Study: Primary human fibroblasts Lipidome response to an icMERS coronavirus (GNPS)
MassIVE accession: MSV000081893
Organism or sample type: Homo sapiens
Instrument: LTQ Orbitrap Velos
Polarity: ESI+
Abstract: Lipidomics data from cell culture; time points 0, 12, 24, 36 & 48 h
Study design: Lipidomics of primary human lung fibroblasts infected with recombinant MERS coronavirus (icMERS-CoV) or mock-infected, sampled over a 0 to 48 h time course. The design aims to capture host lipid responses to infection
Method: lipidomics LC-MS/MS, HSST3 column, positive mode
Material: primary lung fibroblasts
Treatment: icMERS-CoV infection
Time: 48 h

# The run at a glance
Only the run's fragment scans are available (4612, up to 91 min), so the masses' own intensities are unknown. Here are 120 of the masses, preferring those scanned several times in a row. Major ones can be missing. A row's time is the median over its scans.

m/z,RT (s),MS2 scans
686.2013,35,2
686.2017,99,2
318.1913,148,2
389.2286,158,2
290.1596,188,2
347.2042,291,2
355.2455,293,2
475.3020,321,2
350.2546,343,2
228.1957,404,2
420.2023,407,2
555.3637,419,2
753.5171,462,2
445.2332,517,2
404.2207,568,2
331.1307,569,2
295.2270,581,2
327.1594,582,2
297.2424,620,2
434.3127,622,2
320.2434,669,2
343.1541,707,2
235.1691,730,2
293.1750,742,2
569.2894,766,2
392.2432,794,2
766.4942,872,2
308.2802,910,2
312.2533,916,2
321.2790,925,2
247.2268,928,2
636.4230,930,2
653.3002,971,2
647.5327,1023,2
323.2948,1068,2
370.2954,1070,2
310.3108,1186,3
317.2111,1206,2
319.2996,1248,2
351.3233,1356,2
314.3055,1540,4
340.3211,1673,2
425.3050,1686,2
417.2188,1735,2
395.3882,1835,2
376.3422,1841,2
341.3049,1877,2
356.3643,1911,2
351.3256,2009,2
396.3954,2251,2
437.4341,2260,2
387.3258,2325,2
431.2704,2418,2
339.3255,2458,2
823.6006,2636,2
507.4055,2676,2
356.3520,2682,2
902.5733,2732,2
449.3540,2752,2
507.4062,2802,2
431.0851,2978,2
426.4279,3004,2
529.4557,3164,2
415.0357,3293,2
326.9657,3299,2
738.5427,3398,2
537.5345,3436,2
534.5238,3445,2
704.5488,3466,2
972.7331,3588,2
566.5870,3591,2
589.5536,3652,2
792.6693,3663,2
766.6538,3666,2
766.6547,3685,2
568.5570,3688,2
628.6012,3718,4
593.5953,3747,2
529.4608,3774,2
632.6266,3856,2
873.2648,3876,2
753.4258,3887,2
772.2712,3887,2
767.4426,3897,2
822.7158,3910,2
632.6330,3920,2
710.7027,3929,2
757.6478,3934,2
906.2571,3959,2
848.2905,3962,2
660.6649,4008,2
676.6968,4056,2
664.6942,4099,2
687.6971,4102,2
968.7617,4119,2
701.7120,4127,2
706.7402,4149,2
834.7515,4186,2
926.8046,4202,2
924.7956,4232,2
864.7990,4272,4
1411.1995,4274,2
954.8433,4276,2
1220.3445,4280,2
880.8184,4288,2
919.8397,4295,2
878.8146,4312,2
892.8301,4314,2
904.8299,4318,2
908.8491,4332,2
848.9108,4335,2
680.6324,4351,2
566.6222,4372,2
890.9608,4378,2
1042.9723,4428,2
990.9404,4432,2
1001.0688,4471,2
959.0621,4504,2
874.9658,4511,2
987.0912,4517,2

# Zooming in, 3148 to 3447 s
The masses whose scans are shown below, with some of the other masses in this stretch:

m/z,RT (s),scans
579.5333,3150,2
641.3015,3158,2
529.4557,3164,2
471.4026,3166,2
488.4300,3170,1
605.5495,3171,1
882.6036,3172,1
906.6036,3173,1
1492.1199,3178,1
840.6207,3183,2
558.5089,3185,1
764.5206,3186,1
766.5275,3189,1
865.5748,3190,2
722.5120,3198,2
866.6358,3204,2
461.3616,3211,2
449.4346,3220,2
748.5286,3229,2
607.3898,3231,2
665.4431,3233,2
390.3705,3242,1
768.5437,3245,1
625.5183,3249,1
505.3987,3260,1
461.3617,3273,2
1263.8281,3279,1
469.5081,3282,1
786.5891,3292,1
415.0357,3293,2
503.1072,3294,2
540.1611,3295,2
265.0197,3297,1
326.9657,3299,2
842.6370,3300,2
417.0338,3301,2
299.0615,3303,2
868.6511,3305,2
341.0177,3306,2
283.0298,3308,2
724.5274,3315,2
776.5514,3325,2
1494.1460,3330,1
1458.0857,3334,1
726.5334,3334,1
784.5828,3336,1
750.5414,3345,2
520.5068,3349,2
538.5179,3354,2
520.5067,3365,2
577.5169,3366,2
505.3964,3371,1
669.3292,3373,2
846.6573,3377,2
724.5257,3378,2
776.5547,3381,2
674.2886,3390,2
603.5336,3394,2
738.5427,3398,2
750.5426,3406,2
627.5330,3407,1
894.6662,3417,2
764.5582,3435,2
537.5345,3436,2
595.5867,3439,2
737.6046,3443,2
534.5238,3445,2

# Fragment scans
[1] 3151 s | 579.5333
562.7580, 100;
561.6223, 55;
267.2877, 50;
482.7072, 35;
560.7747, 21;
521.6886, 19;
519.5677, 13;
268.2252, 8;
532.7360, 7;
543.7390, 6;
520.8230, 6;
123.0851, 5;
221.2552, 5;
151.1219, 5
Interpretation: The ion is C37H71O4+. A better scan would help confirm this.

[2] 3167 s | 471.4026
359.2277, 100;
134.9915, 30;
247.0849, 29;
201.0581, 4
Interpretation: Best ion formula, uncertain: C28H55O5+. A better scan would help confirm this. Some main peaks are unassigned, so the spectrum may be mixed.

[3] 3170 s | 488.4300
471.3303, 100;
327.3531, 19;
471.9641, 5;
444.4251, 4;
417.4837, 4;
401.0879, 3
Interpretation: Best ion formula, uncertain: C28H58NO5+. A better scan would help confirm this. Some main peaks are unassigned, so the spectrum may be mixed.

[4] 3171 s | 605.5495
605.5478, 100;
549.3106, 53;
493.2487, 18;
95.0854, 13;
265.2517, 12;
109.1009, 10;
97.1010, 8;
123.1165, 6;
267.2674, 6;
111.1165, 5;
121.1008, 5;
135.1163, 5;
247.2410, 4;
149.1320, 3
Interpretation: Best ion formula, uncertain: C39H73O4+.

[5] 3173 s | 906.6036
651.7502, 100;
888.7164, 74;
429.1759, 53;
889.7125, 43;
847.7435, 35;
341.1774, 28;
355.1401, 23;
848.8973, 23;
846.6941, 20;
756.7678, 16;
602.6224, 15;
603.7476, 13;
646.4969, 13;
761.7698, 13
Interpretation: Best ion formula, uncertain: C47H89NO13P+. Some main peaks are unassigned, so the spectrum may be mixed.

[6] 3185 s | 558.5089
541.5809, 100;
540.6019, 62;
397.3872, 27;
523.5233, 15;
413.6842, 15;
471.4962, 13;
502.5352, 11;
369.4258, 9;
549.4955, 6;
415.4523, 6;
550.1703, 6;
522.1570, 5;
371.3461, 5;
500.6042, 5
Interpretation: Best ion formula, uncertain: C33H68NO5+. A better scan would help confirm this.

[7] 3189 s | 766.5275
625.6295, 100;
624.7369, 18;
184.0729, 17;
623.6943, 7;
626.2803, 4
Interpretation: The ion is C43H75NO8P+. The selected precursor is its M+2 isotope peak.

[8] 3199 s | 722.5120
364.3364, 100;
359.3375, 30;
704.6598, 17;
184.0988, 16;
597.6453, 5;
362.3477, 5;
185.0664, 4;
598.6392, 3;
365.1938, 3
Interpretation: The ion is C41H73NO7P+. A better scan would help confirm this.

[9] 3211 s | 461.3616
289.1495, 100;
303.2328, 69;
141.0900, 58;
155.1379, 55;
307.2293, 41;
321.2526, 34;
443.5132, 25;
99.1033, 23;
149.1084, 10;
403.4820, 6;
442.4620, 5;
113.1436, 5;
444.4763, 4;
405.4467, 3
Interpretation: The ion is C29H49O4+. A better scan would help confirm this.

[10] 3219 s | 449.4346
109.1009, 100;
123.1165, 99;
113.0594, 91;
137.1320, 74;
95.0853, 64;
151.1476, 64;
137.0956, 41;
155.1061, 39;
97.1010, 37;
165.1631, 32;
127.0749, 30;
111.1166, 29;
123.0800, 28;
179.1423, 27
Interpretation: Formula only (level 4): ion C30H57O2+; adduct uncertain.
Peak assignments: 95.0853 C7H11+; 97.1010 C7H13+; 109.1009 C8H13+; 111.1166 C8H15+; 113.0594 C6H9O2+; 123.0800 C8H11O+; 123.1165 C9H15+; 127.0749 C7H11O2+; 137.0956 C9H13O+; 137.1320 C10H17+; 151.1476 C11H19+; 155.1061 C9H15O2+; 165.1631 C12H21+; 179.1423 C12H19O+

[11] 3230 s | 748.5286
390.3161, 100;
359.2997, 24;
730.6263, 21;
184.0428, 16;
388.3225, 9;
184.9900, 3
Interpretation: The ion is C43H75NO7P+. A better scan would help confirm this.
Peak assignments: 388.3225 C25H42NO2+; 390.3161 C28H40N+

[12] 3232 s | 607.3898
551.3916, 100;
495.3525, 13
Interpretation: Best ion formula, uncertain: C38H56O4P+. A better scan would help confirm this. Some main peaks are unassigned, so the spectrum may be mixed.

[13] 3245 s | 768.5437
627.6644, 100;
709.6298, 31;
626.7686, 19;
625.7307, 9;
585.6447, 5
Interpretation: Best ion formula, uncertain: C41H80NNaO8P+. A better scan would help confirm this. Some main peaks are unassigned, so the spectrum may be mixed.

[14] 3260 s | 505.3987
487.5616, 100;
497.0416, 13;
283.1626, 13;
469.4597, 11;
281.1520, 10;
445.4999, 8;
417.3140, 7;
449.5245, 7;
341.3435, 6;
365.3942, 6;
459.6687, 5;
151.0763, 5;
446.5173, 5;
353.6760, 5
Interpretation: Best ion formula, uncertain: C30H53N2O4+. A better scan would help confirm this. Some main peaks are unassigned, so the spectrum may be mixed.

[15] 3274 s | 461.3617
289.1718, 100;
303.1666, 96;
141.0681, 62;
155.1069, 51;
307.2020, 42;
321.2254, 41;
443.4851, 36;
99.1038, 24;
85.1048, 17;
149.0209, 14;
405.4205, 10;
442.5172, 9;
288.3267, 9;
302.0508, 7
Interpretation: The ion is C29H49O4+. A better scan would help confirm this. Some main peaks are unassigned, so the spectrum may be mixed.

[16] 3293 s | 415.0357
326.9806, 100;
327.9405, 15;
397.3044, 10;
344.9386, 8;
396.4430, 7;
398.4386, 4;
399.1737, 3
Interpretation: Likely inorganic or metal-containing ion. A better scan would help confirm this.

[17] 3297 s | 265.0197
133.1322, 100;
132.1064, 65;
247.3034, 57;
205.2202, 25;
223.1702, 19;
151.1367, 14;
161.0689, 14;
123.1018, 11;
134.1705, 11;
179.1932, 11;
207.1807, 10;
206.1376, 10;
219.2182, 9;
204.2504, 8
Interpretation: No annotation.

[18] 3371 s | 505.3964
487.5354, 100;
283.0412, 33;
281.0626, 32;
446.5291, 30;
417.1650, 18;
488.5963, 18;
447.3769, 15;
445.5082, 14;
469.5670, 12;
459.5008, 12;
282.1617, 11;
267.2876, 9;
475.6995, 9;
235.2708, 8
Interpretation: Likely siloxane background ion. A better scan would help confirm this.

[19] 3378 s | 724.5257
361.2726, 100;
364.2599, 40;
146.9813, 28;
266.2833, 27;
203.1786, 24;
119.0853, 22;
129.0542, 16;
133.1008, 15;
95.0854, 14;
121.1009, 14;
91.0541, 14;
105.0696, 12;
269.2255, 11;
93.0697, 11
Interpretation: The ion is C41H75NO7P+. Class: Glycerophospholipids.
Peak assignments: 91.0541 C7H7+; 93.0697 C7H9+; 95.0854 C7H11+; 105.0696 C8H9+; 119.0853 C9H11+; 121.1009 C9H13+; 129.0542 C6H9O3+; 133.1008 C10H13+; 203.1786 C15H23+; 266.2833 C18H36N+; 269.2255 C20H29+; 361.2726 C23H37O3+

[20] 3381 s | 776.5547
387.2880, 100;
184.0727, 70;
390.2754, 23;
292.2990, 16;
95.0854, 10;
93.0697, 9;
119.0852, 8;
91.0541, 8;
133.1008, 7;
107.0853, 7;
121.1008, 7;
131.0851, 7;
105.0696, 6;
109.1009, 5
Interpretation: The ion is C45H79NO7P+.
Peak assignments: 91.0541 C7H7+; 93.0697 C7H9+; 95.0854 C7H11+; 105.0696 C8H9+; 107.0853 C8H11+; 109.1009 C8H13+; 119.0852 C9H11+; 121.1008 C9H13+; 131.0851 C10H11+; 133.1008 C10H13+; 184.0727 C5H15NO4P+; 292.2990 C20H38N+; 387.2880 C25H39O3+

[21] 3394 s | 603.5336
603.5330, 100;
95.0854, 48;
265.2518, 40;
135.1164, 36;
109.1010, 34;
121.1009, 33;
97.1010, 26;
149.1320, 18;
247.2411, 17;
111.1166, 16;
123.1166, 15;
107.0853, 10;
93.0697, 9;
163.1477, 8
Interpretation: Ion C39H71O4+, likely [M+H-H2O]+ of C39H72O5; structure open. Class: Glycerolipids.
Peak assignments: 93.0697 C7H9+; 95.0854 C7H11+; 97.1010 C7H13+; 107.0853 C8H11+; 109.1010 C8H13+; 111.1166 C8H15+; 121.1009 C9H13+; 123.1166 C9H15+; 135.1164 C10H15+; 149.1320 C11H17+; 163.1477 C12H19+; 247.2411 C18H31+; 265.2518 C18H33O+; 603.5330 C39H71O4+ (precursor)

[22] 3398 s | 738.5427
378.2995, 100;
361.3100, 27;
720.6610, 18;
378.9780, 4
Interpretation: The ion is C42H77NO7P+. Class: Glycerophospholipids. A better scan would help confirm this.
Peak assignments: 361.3100 C24H41O2+; 378.2995 C23H40NO3+

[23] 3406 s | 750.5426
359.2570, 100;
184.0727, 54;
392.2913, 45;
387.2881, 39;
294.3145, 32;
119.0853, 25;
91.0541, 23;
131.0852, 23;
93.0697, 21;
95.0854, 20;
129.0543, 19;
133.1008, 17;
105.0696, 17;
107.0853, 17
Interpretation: The ion is C43H77NO7P+.
Peak assignments: 91.0541 C7H7+; 93.0697 C7H9+; 95.0854 C7H11+; 105.0696 C8H9+; 107.0853 C8H11+; 119.0853 C9H11+; 129.0543 C6H9O3+; 131.0852 C10H11+; 133.1008 C10H13+; 184.0727 C5H15NO4P+; 294.3145 C20H40N+; 359.2570 C23H35O3+; 387.2881 C25H39O3+

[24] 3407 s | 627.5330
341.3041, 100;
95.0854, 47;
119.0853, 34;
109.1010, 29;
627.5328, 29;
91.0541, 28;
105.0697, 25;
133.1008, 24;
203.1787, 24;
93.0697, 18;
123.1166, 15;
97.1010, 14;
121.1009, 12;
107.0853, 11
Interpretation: Ion C41H71O4+, likely [M+H-H2O]+ of C41H72O5; structure open.
Peak assignments: 91.0541 C7H7+; 93.0697 C7H9+; 95.0854 C7H11+; 97.1010 C7H13+; 105.0697 C8H9+; 107.0853 C8H11+; 109.1010 C8H13+; 119.0853 C9H11+; 121.1009 C9H13+; 123.1166 C9H15+; 133.1008 C10H13+; 203.1787 C15H23+; 341.3041 C21H41O3+; 627.5328 C41H71O4+ (precursor)

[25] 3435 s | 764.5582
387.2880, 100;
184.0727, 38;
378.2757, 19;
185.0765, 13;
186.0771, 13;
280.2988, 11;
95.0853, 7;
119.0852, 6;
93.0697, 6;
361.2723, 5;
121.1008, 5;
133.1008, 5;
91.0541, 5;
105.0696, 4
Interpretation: The ion is C44H79NO7P+.
Peak assignments: 91.0541 C7H7+; 93.0697 C7H9+; 95.0853 C7H11+; 105.0696 C8H9+; 119.0852 C9H11+; 121.1008 C9H13+; 133.1008 C10H13+; 184.0727 C5H15NO4P+; 186.0771 C8H12NO4+; 280.2988 C19H38N+; 361.2723 C23H37O3+; 387.2880 C25H39O3+

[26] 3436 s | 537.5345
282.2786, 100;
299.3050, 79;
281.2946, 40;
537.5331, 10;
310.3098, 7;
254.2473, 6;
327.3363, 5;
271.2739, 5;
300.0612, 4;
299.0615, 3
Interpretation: Ion C34H69N2O2+, likely [M+H]+ of C34H68N2O2; structure open.
Peak assignments: 254.2473 C16H32NO+; 271.2739 C16H35N2O+; 281.2946 C18H37N2+; 282.2786 C18H36NO+; 299.3050 C18H39N2O+; 310.3098 C20H40NO+; 327.3363 C20H43N2O+; 537.5331 C34H69N2O2+ (precursor)

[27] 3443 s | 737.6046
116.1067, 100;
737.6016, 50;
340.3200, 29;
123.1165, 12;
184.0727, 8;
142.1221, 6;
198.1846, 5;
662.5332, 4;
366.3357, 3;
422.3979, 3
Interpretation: Small ions: 123.1165 C9H15+. Formula candidates: C43H81N2O7+ 0.19.

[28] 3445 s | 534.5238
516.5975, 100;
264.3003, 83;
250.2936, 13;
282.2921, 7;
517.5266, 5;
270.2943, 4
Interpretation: The ion is C35H68NO2+. A better scan would help confirm this. Some main peaks are unassigned, so the spectrum may be mixed.

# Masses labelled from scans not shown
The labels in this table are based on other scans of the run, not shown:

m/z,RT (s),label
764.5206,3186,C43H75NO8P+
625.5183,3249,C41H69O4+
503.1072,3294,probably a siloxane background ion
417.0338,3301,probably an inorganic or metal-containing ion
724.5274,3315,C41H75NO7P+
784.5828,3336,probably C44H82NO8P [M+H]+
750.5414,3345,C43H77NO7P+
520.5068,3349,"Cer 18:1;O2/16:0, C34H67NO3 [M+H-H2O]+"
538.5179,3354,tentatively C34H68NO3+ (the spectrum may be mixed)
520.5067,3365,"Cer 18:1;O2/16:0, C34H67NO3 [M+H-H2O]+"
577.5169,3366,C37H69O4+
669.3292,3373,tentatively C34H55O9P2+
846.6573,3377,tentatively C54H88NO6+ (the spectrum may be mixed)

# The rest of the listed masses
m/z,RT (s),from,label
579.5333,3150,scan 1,probably C37H71O4+
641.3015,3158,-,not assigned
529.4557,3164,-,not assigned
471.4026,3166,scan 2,tentatively C28H55O5+ (the spectrum may be mixed)
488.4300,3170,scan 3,tentatively C28H58NO5+ (the spectrum may be mixed)
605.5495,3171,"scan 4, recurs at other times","tentatively C39H73O4+ (perhaps background, or a peak's tail)"
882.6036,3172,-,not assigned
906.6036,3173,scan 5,tentatively C47H89NO13P+ (the spectrum may be mixed)
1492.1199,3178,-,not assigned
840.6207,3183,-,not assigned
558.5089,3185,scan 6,tentatively C33H68NO5+
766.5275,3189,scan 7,perhaps an isotope peak of C43H75NO8P+
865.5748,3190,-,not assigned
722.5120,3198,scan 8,probably C41H73NO7P+
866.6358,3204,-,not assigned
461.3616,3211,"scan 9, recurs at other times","probably C29H49O4+ (perhaps background, or a peak's tail)"
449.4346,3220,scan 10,C30H57O2+
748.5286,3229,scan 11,probably C43H75NO7P+
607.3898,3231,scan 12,tentatively C38H56O4P+ (the spectrum may be mixed)
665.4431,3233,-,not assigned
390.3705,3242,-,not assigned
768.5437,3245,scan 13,tentatively C41H80NNaO8P+ (the spectrum may be mixed)
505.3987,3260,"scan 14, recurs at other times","tentatively C30H53N2O4+ (the spectrum may be mixed) (perhaps background, or a peak's tail)"
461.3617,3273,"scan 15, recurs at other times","probably C29H49O4+ (the spectrum may be mixed) (perhaps background, or a peak's tail)"
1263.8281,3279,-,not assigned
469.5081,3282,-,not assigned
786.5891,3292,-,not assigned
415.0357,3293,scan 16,probably an inorganic or metal-containing ion
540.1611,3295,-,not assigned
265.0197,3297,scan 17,not assigned
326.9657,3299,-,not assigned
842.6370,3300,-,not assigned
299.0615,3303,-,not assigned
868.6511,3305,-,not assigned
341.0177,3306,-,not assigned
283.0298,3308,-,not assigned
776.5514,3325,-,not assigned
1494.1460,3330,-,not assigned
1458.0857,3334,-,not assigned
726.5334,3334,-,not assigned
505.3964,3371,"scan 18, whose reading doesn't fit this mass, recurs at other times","not assigned (perhaps background, or a peak's tail)"
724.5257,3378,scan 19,C41H75NO7P+
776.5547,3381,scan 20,C45H79NO7P+
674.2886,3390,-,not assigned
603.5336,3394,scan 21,probably C39H72O5 [M+H-H2O]+
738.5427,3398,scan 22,probably C42H77NO7P+
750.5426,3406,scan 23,C43H77NO7P+
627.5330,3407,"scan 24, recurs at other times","probably C41H72O5 [M+H-H2O]+ (perhaps background, or a peak's tail)"
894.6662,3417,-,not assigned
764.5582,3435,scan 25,C44H79NO7P+
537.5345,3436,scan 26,probably C34H68N2O2 [M+H]+
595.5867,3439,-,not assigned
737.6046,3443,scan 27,not assigned
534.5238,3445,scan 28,probably C35H68NO2+ (the spectrum may be mixed)